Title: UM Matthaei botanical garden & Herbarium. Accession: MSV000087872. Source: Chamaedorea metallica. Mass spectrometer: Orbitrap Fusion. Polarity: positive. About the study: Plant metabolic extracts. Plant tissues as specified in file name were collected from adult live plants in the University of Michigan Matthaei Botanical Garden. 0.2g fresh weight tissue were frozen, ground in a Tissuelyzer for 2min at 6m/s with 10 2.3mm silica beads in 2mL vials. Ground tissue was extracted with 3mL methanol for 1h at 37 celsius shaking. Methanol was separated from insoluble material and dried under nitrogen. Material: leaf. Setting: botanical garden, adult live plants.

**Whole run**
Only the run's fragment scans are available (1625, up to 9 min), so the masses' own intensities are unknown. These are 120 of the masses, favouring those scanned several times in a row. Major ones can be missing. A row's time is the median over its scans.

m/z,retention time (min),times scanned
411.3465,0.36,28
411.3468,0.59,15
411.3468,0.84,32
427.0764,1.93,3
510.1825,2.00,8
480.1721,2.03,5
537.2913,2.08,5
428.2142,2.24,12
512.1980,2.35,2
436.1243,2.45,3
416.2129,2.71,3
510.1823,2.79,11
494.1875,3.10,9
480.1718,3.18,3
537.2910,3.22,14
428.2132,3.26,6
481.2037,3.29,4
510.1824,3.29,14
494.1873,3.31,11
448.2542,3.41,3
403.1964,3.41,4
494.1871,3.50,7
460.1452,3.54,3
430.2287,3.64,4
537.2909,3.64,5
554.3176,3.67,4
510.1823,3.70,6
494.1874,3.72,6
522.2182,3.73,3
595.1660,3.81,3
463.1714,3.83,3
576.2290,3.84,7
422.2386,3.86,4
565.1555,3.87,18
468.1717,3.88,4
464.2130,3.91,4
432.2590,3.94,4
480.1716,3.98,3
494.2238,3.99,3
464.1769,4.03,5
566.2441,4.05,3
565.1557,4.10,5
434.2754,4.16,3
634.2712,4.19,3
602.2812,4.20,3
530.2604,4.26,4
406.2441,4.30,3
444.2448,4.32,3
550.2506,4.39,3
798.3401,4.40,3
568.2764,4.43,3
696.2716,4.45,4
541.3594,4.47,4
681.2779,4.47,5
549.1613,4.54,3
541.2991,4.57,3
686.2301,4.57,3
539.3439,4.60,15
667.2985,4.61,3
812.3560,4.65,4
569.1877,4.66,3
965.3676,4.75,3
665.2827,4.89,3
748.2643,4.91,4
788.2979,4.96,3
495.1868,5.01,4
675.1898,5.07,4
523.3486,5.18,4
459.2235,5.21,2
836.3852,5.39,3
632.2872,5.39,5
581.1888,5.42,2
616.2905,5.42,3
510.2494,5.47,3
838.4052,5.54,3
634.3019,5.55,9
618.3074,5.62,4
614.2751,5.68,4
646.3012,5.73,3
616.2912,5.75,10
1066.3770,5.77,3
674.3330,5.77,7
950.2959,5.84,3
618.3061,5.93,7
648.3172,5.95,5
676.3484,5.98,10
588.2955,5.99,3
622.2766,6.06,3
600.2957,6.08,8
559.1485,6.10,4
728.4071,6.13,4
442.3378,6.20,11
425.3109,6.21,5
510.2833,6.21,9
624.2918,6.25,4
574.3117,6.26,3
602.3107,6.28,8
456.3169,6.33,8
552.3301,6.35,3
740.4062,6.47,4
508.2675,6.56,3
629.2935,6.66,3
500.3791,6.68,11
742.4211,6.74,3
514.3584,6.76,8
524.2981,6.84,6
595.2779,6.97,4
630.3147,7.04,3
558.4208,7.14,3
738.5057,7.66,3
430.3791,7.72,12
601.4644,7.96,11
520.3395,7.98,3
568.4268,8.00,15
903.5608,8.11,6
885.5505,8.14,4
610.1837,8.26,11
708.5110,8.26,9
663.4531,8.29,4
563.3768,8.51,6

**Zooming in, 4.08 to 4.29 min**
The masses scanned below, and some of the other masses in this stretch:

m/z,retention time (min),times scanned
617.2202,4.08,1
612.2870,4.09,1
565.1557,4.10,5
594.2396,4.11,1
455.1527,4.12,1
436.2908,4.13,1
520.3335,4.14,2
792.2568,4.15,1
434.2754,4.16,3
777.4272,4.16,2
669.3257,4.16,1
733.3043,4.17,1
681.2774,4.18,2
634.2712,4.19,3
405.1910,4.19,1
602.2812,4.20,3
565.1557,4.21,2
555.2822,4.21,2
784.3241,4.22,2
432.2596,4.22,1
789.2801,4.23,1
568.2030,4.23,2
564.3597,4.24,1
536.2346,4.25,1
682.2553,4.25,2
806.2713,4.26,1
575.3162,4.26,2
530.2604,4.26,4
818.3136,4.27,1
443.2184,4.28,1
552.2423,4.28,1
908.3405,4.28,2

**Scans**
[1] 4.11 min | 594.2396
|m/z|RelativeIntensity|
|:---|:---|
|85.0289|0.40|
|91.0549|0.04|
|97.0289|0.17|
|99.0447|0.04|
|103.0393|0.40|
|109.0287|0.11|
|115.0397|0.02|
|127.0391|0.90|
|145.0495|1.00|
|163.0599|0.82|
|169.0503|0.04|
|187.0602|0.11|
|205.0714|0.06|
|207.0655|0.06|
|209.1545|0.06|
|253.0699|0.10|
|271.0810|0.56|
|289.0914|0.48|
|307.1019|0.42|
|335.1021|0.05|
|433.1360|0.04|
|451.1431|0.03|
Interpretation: Likely formula C25H36O15 ([M+NH4]+, ion C25H40NO15+). Confidence 0.98.
Peaks:
- 307.1019 C12H19O9+
- 289.0914 C12H17O8+
- 271.0810 C12H15O7+
- 253.0699 C12H13O6+
- 209.1545 C13H21O2+
- 207.0655 C11H11O4+
- 205.0714 C8H13O6+
- 187.0602 C8H11O5+
- 169.0503 C8H9O4+
- 163.0599 C6H11O5+
- 145.0495 C6H9O4+
- 109.0287 C6H5O2+
- 103.0393 C4H7O3+
- 99.0447 C5H7O2+
- 97.0289 C5H5O2+
- 85.0289 C4H5O2+

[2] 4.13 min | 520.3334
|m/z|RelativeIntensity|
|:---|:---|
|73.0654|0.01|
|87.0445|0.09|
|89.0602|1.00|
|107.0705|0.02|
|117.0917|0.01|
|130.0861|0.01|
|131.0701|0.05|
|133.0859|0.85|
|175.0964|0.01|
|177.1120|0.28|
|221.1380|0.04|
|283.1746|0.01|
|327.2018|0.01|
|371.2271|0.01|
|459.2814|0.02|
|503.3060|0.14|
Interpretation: undecaethylene glycol, C22H46O12, [M+NH4]+, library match (level 2). SMILES OCCOCCOCCOCCOCCOCCOCCOCCOCCOCCOCCO. Compound class: Organic oxygen compounds > Organooxygen compounds.
Peaks:
- 503.3060 C22H47O12+ loss of NH3
- 221.1380 C10H21O5+ from *CCOCCOCCOCCOCCO
- 177.1120 C8H17O4+ from *CCOCCOCCOCCO
- 175.0964 C8H15O4+
- 133.0859 C6H13O3+ from *CCOCCOCCO
- 131.0701 C6H11O3+
- 89.0602 C4H9O2+ from *CCOCCO
- 87.0445 C4H7O2+
- 73.0654 C4H9O+

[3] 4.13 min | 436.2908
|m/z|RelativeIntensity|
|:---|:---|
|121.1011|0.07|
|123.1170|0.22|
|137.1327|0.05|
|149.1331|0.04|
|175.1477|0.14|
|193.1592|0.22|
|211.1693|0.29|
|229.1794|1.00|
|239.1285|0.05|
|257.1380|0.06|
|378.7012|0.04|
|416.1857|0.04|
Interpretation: Best ion formula, uncertain: C21H42NO8+. A better scan would help confirm this. Confidence 0.72.
Peaks:
- 239.1285 C13H19O4+
- 229.1794 C13H25O3+
- 211.1693 C13H23O2+
- 193.1592 C13H21O+
- 175.1477 C13H19+
- 149.1331 C11H17+
- 137.1327 C10H17+
- 123.1170 C9H15+
- 121.1011 C9H13+

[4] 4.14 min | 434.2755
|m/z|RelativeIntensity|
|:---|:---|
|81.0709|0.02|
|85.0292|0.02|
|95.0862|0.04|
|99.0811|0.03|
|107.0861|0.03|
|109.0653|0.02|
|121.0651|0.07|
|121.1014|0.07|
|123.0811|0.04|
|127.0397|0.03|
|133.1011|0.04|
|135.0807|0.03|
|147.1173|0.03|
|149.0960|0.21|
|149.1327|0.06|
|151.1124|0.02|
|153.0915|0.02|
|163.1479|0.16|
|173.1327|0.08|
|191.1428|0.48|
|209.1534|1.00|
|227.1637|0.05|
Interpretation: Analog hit: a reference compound | CC(=O)CCC1=C(C)C(OC2OC(CO)C(O)C(O)C2O)C(O)CC1(C)C | [M+NH4]+ | delta +28.0313 | +C2H4. (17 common, 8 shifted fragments) Ion C21H40NO8+, neutral C21H36O8. The link is tentative.
Peaks:
- 227.1637 C13H23O3+
- 209.1534 C13H21O2+
- 191.1428 C13H19O+
- 173.1327 C13H17+
- 163.1479 C12H19+
- 151.1124 C10H15O+
- 149.1327 C11H17+
- 149.0960 C10H13O+
- 147.1173 C11H15+
- 135.0807 C9H11O+
- 133.1011 C10H13+
- 123.0811 C8H11O+
- 121.1014 C9H13+
- 109.0653 C7H9O+
- 107.0861 C8H11+
- 99.0811 C6H11O+
- 95.0862 C7H11+
- 85.0292 C4H5O2+
- 81.0709 C6H9+

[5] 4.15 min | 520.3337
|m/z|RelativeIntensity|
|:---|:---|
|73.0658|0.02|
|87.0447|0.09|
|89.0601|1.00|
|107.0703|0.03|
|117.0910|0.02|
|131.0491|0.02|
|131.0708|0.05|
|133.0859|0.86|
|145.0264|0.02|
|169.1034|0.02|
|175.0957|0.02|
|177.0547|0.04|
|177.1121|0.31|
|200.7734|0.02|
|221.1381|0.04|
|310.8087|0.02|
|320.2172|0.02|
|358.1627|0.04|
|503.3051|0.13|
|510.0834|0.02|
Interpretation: Neutral formula C22H46O12 ([M+NH4]+); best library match undecaethylene glycol, SMILES OCCOCCOCCOCCOCCOCCOCCOCCOCCOCCOCCO. Compound class: Organic oxygen compounds / Organooxygen compounds.
Peaks:
- 503.3051 C22H47O12+ loss of NH3
- 221.1381 C10H21O5+ from *CCOCCOCCOCCOCCO
- 177.1121 C8H17O4+ from *CCOCCOCCOCCO
- 133.0859 C6H13O3+ from *CCOCCOCCO
- 131.0708 C6H11O3+
- 89.0601 C4H9O2+ from *CCOCCO
- 87.0447 C4H7O2+
- 73.0658 C4H9O+

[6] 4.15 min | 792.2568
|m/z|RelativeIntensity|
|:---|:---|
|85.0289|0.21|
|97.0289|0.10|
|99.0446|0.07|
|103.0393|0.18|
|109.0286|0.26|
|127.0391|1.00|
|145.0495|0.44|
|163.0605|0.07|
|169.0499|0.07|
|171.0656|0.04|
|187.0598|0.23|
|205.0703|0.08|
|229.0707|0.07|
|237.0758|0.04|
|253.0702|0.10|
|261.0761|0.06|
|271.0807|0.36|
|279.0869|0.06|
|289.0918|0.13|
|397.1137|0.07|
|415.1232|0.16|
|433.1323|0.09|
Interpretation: Best ion formula, uncertain: C33H46NO21+. Confidence 0.69.
Chance of each structure for C33H42O21 [M+NH4]+:
- OCC1OC(OC2=Cc3c(cc(O)cc3OC3OC(CO)C(O)C(O)C3O)OC2c2ccc(O)c(OC3OC(CO)C(O)C(O)C3O)c2)C(O)C(O)C1O 10%
- OCC1OC(OCC2OC(OC3=Cc4c(cc(O)cc4OC4OC(CO)C(O)C(O)C4O)OC3c3ccc(O)c(O)c3)C(O)C(O)C2O)C(O)C(O)C1O 5%
- none of these 85%
Peaks:
- 415.1232 C18H23O11+
- 397.1137 C18H21O10+
- 289.0918 C12H17O8+
- 279.0869 C14H15O6+
- 271.0807 C12H15O7+
- 261.0761 C14H13O5+
- 253.0702 C12H13O6+
- 237.0758 C12H13O5+
- 229.0707 C10H13O6+
- 205.0703 C8H13O6+
- 187.0598 C8H11O5+
- 171.0656 C8H11O4+
- 169.0499 C8H9O4+
- 163.0605 C6H11O5+
- 145.0495 C6H9O4+
- 109.0286 C6H5O2+
- 103.0393 C4H7O3+
- 99.0446 C5H7O2+
- 97.0289 C5H5O2+
- 85.0289 C4H5O2+

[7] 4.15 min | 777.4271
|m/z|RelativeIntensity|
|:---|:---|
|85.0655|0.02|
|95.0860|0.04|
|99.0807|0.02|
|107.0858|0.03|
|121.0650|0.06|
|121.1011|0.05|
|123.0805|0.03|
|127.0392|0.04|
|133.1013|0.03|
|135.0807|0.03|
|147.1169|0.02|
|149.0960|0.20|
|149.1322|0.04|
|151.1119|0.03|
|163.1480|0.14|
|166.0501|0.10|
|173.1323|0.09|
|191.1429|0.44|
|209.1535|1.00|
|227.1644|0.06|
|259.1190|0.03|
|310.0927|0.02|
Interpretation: Best ion formula, uncertain: C38H65O16+. Another ion of the same compound would help confirm this. Confidence 0.58.
Peaks:
- 227.1644 C13H23O3+
- 209.1535 C13H21O2+
- 191.1429 C13H19O+
- 173.1323 C13H17+
- 163.1480 C12H19+
- 149.1322 C11H17+
- 149.0960 C10H13O+
- 121.1011 C9H13+
- 121.0650 C8H9O+

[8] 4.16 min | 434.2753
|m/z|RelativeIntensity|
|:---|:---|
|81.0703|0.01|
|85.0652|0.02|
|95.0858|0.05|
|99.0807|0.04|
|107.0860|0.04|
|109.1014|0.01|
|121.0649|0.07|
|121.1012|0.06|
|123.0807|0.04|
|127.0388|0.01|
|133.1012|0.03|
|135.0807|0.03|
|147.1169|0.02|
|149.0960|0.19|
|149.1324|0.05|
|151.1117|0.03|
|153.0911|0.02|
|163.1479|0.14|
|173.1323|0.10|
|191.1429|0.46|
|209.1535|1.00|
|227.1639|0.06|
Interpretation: Likely formula C21H36O8 ([M+NH4]+, ion C21H40NO8+). Confidence 0.95.
Peaks:
- 227.1639 C13H23O3+
- 209.1535 C13H21O2+
- 191.1429 C13H19O+
- 173.1323 C13H17+
- 163.1479 C12H19+
- 149.1324 C11H17+
- 149.0960 C10H13O+
- 121.1012 C9H13+
- 121.0649 C8H9O+
- 99.0807 C6H11O+
- 95.0858 C7H11+

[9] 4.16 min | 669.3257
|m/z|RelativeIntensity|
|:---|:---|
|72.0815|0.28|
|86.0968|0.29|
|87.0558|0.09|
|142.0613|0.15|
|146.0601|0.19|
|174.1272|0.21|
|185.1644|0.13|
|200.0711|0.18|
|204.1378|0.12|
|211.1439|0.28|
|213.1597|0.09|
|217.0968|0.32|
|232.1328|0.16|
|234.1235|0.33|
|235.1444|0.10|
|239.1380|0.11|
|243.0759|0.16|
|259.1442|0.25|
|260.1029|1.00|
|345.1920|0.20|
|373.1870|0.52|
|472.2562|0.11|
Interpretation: Small ions: 174.1272 C12H16N+, 142.0613 C5H8N3O2+, 87.0558 C3H7N2O+, 86.0968 C5H12N+, 72.0815 C4H10N+.

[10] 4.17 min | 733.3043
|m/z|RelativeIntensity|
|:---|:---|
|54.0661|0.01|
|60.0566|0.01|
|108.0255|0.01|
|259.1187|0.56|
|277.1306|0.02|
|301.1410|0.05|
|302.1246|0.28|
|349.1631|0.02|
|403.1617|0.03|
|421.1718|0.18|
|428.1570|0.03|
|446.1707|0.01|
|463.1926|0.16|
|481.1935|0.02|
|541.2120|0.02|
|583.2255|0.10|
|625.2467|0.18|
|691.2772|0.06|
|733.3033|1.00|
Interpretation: Best ion formula, uncertain: C32H49N2O17+. Another ion of the same compound would help confirm this. Confidence 0.51.
Peaks:
- 733.3033 precursor
- 625.2467 C25H41N2O16+ loss of C7H8O
- 583.2255 C24H39O16+ loss of C8H10N2O
- 463.1926 C19H31N2O11+
- 428.1570 C19H26NO10+
- 421.1718 C18H29O11+
- 403.1617 C18H27O10+
- 302.1246 C13H20NO7+
- 301.1410 C13H21N2O6+
- 259.1187 C12H19O6+

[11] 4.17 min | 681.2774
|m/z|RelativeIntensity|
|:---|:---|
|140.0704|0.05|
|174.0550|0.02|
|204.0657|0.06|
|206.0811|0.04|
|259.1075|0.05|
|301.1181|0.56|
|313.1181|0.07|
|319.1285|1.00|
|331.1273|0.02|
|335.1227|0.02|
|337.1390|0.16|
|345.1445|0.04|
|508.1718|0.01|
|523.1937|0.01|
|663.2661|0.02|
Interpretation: Candidate ion formulas, none certain: C34H41N4O11+, score 0.16.

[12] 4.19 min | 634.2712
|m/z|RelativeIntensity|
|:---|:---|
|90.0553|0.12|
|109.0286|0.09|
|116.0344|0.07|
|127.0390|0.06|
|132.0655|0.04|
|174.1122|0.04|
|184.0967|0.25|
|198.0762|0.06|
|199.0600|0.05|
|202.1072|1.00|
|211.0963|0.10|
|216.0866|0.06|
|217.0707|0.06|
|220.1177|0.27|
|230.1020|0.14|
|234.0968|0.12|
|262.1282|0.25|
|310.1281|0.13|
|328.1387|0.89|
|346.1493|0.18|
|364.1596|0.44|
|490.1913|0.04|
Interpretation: Candidate ion formulas, none certain: C28H44NO15+, score 0.88. Assuming C28H44NO15+: fragments: 364.1596 C15H26NO9+, 346.1493 C15H24NO8+, 328.1387 C15H22NO7+, 310.1281 C15H20NO6+, 262.1282 C11H20NO6+, 234.0968 C9H16NO6+, 230.1020 C10H16NO5+, 220.1177 C9H18NO5+, 217.0707 C9H13O6+, 216.0866 C9H14NO5+, 211.0963 C11H15O4+, 202.1072 C9H16NO4+, 199.0600 C9H11O5+, 198.0762 C9H12NO4+, 184.0967 C9H14NO3+, 174.1122 C8H16NO3+, 109.0286 C6H5O2+.

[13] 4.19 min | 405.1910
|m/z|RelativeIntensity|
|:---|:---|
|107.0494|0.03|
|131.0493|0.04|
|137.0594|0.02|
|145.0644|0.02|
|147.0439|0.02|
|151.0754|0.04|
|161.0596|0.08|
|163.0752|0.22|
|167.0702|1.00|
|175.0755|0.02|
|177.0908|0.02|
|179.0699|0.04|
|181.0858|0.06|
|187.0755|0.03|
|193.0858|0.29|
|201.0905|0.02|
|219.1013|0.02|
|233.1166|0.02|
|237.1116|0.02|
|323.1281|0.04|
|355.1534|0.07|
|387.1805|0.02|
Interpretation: The ion is C22H29O7+. Confidence 1.00.
Peaks:
- 355.1534 C21H23O5+
- 193.0858 C11H13O3+
- 181.0858 C10H13O3+
- 167.0702 C9H11O3+
- 163.0752 C10H11O2+
- 161.0596 C10H9O2+
- 151.0754 C9H11O2+

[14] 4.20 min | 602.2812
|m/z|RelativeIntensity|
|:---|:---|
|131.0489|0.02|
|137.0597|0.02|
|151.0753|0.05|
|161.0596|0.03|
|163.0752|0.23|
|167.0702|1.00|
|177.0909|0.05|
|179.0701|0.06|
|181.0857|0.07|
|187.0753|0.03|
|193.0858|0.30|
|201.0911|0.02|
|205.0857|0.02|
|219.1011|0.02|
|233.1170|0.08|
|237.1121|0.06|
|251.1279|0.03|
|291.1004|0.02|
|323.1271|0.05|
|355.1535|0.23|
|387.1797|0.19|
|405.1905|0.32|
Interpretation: [M+NH4]+ of C28H40O13; a weak lead is COc1cc(CC(CO)C(COC2OC(CO)C(O)C(O)C2O)Cc2cc(OC)c(O)c(OC)c2)cc(OC)c1O or something close to it. Confidence 0.51. Class: Lignan glycosides.
Chance of each structure for C28H40O13 [M+NH4]+:
- COc1cc(CC(CO)C(COC2OC(CO)C(O)C(O)C2O)Cc2cc(OC)c(O)c(OC)c2)cc(OC)c1O 23%
- COCC(Cc1cc(OC)c(O)c(OC)c1)C(COC1OC(CO)C(O)C(O)C1O)Cc1cc(O)c(O)c(OC)c1 4%
- COc1cc(CC(CO)C(CO)Cc2cc(OC)c(OC3OC(CO)C(O)C(O)C3O)c(OC)c2)cc(OC)c1O 3%
- none of these 70%
Peaks:
- 405.1905 C22H29O7+ loss of C6H15NO6
- 323.1271 C20H19O4+
- 237.1121 C13H17O4+
- 233.1170 C14H17O3+
- 193.0858 C11H13O3+
- 181.0857 C10H13O3+
- 179.0701 C10H11O3+
- 177.0909 C11H13O2+
- 167.0702 C9H11O3+
- 163.0752 C10H11O2+
- 151.0753 C9H11O2+

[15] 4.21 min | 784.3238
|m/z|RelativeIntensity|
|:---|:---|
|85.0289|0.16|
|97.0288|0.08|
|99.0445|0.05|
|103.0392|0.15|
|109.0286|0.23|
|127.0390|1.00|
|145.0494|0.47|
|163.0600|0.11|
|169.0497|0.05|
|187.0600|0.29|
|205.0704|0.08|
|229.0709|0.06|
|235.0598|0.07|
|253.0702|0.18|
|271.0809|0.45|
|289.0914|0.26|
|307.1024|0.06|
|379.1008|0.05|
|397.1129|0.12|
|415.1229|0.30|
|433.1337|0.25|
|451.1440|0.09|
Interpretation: Best ion formula, uncertain: C33H54NO20+. Confidence 0.51.
Peaks:
- 451.1440 C18H27O13+
- 433.1337 C18H25O12+
- 415.1229 C18H23O11+
- 397.1129 C18H21O10+
- 307.1024 C12H19O9+
- 289.0914 C12H17O8+
- 271.0809 C12H15O7+
- 253.0702 C12H13O6+
- 235.0598 C12H11O5+
- 229.0709 C10H13O6+
- 205.0704 C8H13O6+
- 187.0600 C8H11O5+
- 169.0497 C8H9O4+
- 163.0600 C6H11O5+
- 145.0494 C6H9O4+
- 109.0286 C6H5O2+
- 103.0392 C4H7O3+
- 99.0445 C5H7O2+
- 97.0288 C5H5O2+
- 85.0289 C4H5O2+

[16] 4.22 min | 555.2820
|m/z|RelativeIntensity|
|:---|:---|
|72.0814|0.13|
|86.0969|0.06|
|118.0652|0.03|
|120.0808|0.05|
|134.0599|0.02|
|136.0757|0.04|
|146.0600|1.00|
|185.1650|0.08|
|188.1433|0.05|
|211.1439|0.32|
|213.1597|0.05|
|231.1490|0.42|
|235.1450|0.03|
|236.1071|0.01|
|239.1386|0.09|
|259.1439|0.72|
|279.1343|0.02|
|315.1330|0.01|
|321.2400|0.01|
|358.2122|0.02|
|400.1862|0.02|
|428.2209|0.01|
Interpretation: Small ions: 86.0969 C5H12N+, 72.0814 C4H10N+.

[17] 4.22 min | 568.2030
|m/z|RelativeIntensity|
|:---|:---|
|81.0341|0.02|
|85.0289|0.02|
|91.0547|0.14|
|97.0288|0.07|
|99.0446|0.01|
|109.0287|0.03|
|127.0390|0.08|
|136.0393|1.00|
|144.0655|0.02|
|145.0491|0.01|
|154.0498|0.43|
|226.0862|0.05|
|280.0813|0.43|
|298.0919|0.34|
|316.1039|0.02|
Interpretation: The ion is C26H34NO13+. Confidence 1.00.
Peaks:
- 298.0919 C13H16NO7+
- 280.0813 C13H14NO6+
- 226.0862 C14H12NO2+
- 154.0498 C7H8NO3+
- 136.0393 C7H6NO2+
- 97.0288 C5H5O2+
- 91.0547 C7H7+

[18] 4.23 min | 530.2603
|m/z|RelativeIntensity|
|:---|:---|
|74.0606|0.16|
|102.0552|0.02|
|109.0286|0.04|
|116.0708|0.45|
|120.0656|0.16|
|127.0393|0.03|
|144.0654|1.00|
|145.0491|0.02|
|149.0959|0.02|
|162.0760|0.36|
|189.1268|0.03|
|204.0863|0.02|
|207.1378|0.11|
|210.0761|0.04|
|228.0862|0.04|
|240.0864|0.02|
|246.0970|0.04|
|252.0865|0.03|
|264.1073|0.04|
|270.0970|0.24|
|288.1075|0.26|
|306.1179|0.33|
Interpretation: Candidate ion formulas, none certain: C25H40NO11+, score 0.82. Assuming C25H40NO11+: peaks explained: 306.1179 C12H20NO8+, 288.1075 C12H18NO7+, 270.0970 C12H16NO6+, 264.1073 C10H18NO7+, 246.0970 C10H16NO6+, 228.0862 C10H14NO5+, 210.0761 C10H12NO4+, 207.1378 C13H19O2+, 162.0760 C6H12NO4+.

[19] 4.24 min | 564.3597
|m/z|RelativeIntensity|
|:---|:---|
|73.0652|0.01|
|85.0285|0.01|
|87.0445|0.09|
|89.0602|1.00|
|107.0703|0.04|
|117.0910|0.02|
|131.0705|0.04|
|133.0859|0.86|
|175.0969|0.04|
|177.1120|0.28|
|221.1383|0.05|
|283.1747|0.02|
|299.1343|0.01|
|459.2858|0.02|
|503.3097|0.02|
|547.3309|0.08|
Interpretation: dodecaethylene glycol, C24H50O13, [M+NH4]+, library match (level 2). SMILES OCCOCCOCCOCCOCCOCCOCCOCCOCCOCCOCCOCCO A positional isomer or stereoisomer could give the same spectrum. Class: Organic oxygen compounds > Organooxygen compounds.
Peaks:
- 547.3309 C24H51O13+ loss of NH3
- 221.1383 C10H21O5+ from *CCOCCOCCOCCOCCO
- 177.1120 C8H17O4+ from *CCOCCOCCOCCO
- 175.0969 C8H15O4+
- 133.0859 C6H13O3+ from *CCOCCOCCO
- 131.0705 C6H11O3+
- 117.0910 C6H13O2+
- 89.0602 C4H9O2+ from *CCOCCO
- 87.0445 C4H7O2+
- 73.0652 C4H9O+

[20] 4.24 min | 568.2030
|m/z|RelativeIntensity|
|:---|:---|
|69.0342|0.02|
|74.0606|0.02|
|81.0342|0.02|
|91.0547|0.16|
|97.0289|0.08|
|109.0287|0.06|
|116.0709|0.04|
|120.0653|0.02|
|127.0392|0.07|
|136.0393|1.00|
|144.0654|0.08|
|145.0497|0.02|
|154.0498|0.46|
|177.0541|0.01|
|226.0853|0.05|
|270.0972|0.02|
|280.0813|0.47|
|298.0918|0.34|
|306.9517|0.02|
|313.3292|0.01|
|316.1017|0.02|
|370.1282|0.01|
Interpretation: The ion is C26H34NO13+. Confidence 1.00.
Peaks:
- 298.0918 C13H16NO7+
- 280.0813 C13H14NO6+
- 154.0498 C7H8NO3+
- 144.0654 C6H10NO3+
- 136.0393 C7H6NO2+
- 109.0287 C6H5O2+
- 97.0289 C5H5O2+
- 91.0547 C7H7+

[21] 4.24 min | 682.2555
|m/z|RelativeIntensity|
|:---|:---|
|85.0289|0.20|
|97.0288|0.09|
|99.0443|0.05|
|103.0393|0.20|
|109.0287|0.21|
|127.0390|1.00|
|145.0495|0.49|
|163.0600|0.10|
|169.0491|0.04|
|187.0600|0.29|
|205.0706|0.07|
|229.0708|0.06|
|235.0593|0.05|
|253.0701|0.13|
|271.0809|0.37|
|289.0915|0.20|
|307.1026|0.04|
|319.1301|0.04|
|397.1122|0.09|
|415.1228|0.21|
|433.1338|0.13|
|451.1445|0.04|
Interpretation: Likely formula C28H40O18 ([M+NH4]+, ion C28H44NO18+). Confidence 0.84.
Peaks:
- 433.1338 C18H25O12+
- 415.1228 C18H23O11+
- 397.1122 C18H21O10+
- 307.1026 C12H19O9+
- 289.0915 C12H17O8+
- 271.0809 C12H15O7+
- 253.0701 C12H13O6+
- 235.0593 C12H11O5+
- 229.0708 C10H13O6+
- 205.0706 C8H13O6+
- 187.0600 C8H11O5+
- 163.0600 C6H11O5+
- 145.0495 C6H9O4+
- 109.0287 C6H5O2+
- 103.0393 C4H7O3+
- 99.0443 C5H7O2+
- 97.0288 C5H5O2+
- 85.0289 C4H5O2+

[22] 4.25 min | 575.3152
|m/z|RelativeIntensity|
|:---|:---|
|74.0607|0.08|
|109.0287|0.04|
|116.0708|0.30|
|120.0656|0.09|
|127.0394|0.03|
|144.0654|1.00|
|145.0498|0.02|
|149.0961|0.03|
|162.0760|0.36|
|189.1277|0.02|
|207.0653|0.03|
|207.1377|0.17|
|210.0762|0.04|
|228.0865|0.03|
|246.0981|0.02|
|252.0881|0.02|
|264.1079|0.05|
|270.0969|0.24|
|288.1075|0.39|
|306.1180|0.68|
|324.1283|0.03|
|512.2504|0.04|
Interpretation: Small ions: 144.0654 C6H10NO3+, 120.0656 C4H10NO3+, 116.0708 C5H10NO2+, 74.0607 C3H8NO+.

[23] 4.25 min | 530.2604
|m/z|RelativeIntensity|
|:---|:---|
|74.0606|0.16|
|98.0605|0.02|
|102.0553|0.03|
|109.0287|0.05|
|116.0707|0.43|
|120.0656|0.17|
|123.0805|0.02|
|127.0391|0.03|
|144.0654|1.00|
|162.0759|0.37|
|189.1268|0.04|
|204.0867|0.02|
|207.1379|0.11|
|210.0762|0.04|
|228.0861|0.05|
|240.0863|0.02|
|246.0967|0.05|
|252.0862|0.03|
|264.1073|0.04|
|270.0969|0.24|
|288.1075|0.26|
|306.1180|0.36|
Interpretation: Precursor ion composition C25H40NO11+; no structure assigned.
Peaks:
- 306.1180 C12H20NO8+
- 288.1075 C12H18NO7+
- 270.0969 C12H16NO6+
- 246.0967 C10H16NO6+
- 228.0861 C10H14NO5+
- 207.1379 C13H19O2+
- 162.0759 C6H12NO4+
- 144.0654 C6H10NO3+
- 120.0656 C4H10NO3+
- 116.0707 C5H10NO2+
- 109.0287 C6H5O2+
- 74.0606 C3H8NO+

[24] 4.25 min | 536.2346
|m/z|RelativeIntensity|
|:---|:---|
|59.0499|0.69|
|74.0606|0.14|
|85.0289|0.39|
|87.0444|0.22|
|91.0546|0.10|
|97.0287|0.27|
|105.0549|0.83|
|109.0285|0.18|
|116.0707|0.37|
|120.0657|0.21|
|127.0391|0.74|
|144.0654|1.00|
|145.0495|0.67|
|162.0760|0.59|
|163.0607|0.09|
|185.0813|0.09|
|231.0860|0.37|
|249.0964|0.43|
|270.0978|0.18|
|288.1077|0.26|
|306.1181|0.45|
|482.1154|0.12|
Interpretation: Best ion formula, uncertain: C23H38NO13+. Confidence 0.75.
Peaks:
- 306.1181 C12H20NO8+
- 288.1077 C12H18NO7+
- 270.0978 C12H16NO6+
- 249.0964 C10H17O7+
- 231.0860 C10H15O6+
- 185.0813 C9H13O4+
- 163.0607 C6H11O5+
- 162.0760 C6H12NO4+
- 145.0495 C6H9O4+
- 109.0285 C6H5O2+
- 105.0549 C4H9O3+
- 97.0287 C5H5O2+
- 91.0546 C7H7+
- 87.0444 C4H7O2+
- 85.0289 C4H5O2+
- 59.0499 C3H7O+

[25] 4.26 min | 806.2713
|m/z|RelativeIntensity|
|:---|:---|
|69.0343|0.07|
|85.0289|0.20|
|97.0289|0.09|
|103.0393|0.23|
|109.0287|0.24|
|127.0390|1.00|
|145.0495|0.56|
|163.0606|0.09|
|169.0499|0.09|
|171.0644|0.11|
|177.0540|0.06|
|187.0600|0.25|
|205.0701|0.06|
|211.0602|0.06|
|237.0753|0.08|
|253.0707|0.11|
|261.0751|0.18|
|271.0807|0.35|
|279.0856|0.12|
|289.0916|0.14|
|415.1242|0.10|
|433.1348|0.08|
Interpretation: Best ion formula, uncertain: C34H48NO21+. Confidence 0.83.
Peaks:
- 433.1348 C18H25O12+
- 415.1242 C18H23O11+
- 289.0916 C12H17O8+
- 279.0856 C14H15O6+
- 271.0807 C12H15O7+
- 261.0751 C14H13O5+
- 253.0707 C12H13O6+
- 237.0753 C12H13O5+
- 211.0602 C10H11O5+
- 205.0701 C8H13O6+
- 187.0600 C8H11O5+
- 177.0540 C10H9O3+
- 169.0499 C8H9O4+
- 163.0606 C6H11O5+
- 145.0495 C6H9O4+
- 109.0287 C6H5O2+
- 103.0393 C4H7O3+
- 97.0289 C5H5O2+
- 85.0289 C4H5O2+
- 69.0343 C4H5O+

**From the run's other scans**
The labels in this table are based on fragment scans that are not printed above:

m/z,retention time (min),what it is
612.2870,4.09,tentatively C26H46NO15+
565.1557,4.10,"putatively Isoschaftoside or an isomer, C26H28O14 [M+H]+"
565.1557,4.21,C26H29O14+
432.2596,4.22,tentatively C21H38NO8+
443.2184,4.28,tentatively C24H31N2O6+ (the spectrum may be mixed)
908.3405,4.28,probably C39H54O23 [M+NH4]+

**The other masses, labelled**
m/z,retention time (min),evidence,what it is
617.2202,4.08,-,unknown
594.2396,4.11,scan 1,probably C25H36O15 [M+NH4]+
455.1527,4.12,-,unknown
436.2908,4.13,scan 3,tentatively C21H42NO8+
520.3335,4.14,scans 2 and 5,"putatively undecaethylene glycol, C22H46O12 [M+NH4]+, usually a lab contaminant"
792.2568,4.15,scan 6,tentatively C33H46NO21+
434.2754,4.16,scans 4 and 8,probably C21H36O8 [M+NH4]+
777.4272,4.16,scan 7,tentatively C38H65O16+
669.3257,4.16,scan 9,unknown
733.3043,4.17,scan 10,tentatively C32H49N2O17+
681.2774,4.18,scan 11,unknown
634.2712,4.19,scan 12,unknown
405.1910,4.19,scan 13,C22H29O7+
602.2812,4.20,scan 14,"tentatively COc1cc(CC(CO)C(COC2OC(CO)C(O)C(O)C2O)Cc2cc(OC)c(O)c(OC)c2)cc(OC)c1O or an isomer, C28H40O13 [M+NH4]+"
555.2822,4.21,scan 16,unknown
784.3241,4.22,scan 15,tentatively C33H54NO20+
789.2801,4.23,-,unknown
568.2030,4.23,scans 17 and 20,C26H34NO13+
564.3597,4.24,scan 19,"putatively dodecaethylene glycol, C24H50O13 [M+NH4]+, usually a lab contaminant"
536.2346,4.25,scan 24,tentatively C23H38NO13+
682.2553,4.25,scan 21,probably C28H40O18 [M+NH4]+
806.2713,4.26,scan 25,tentatively C34H48NO21+
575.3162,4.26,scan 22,unknown
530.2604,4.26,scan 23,C25H40NO11+
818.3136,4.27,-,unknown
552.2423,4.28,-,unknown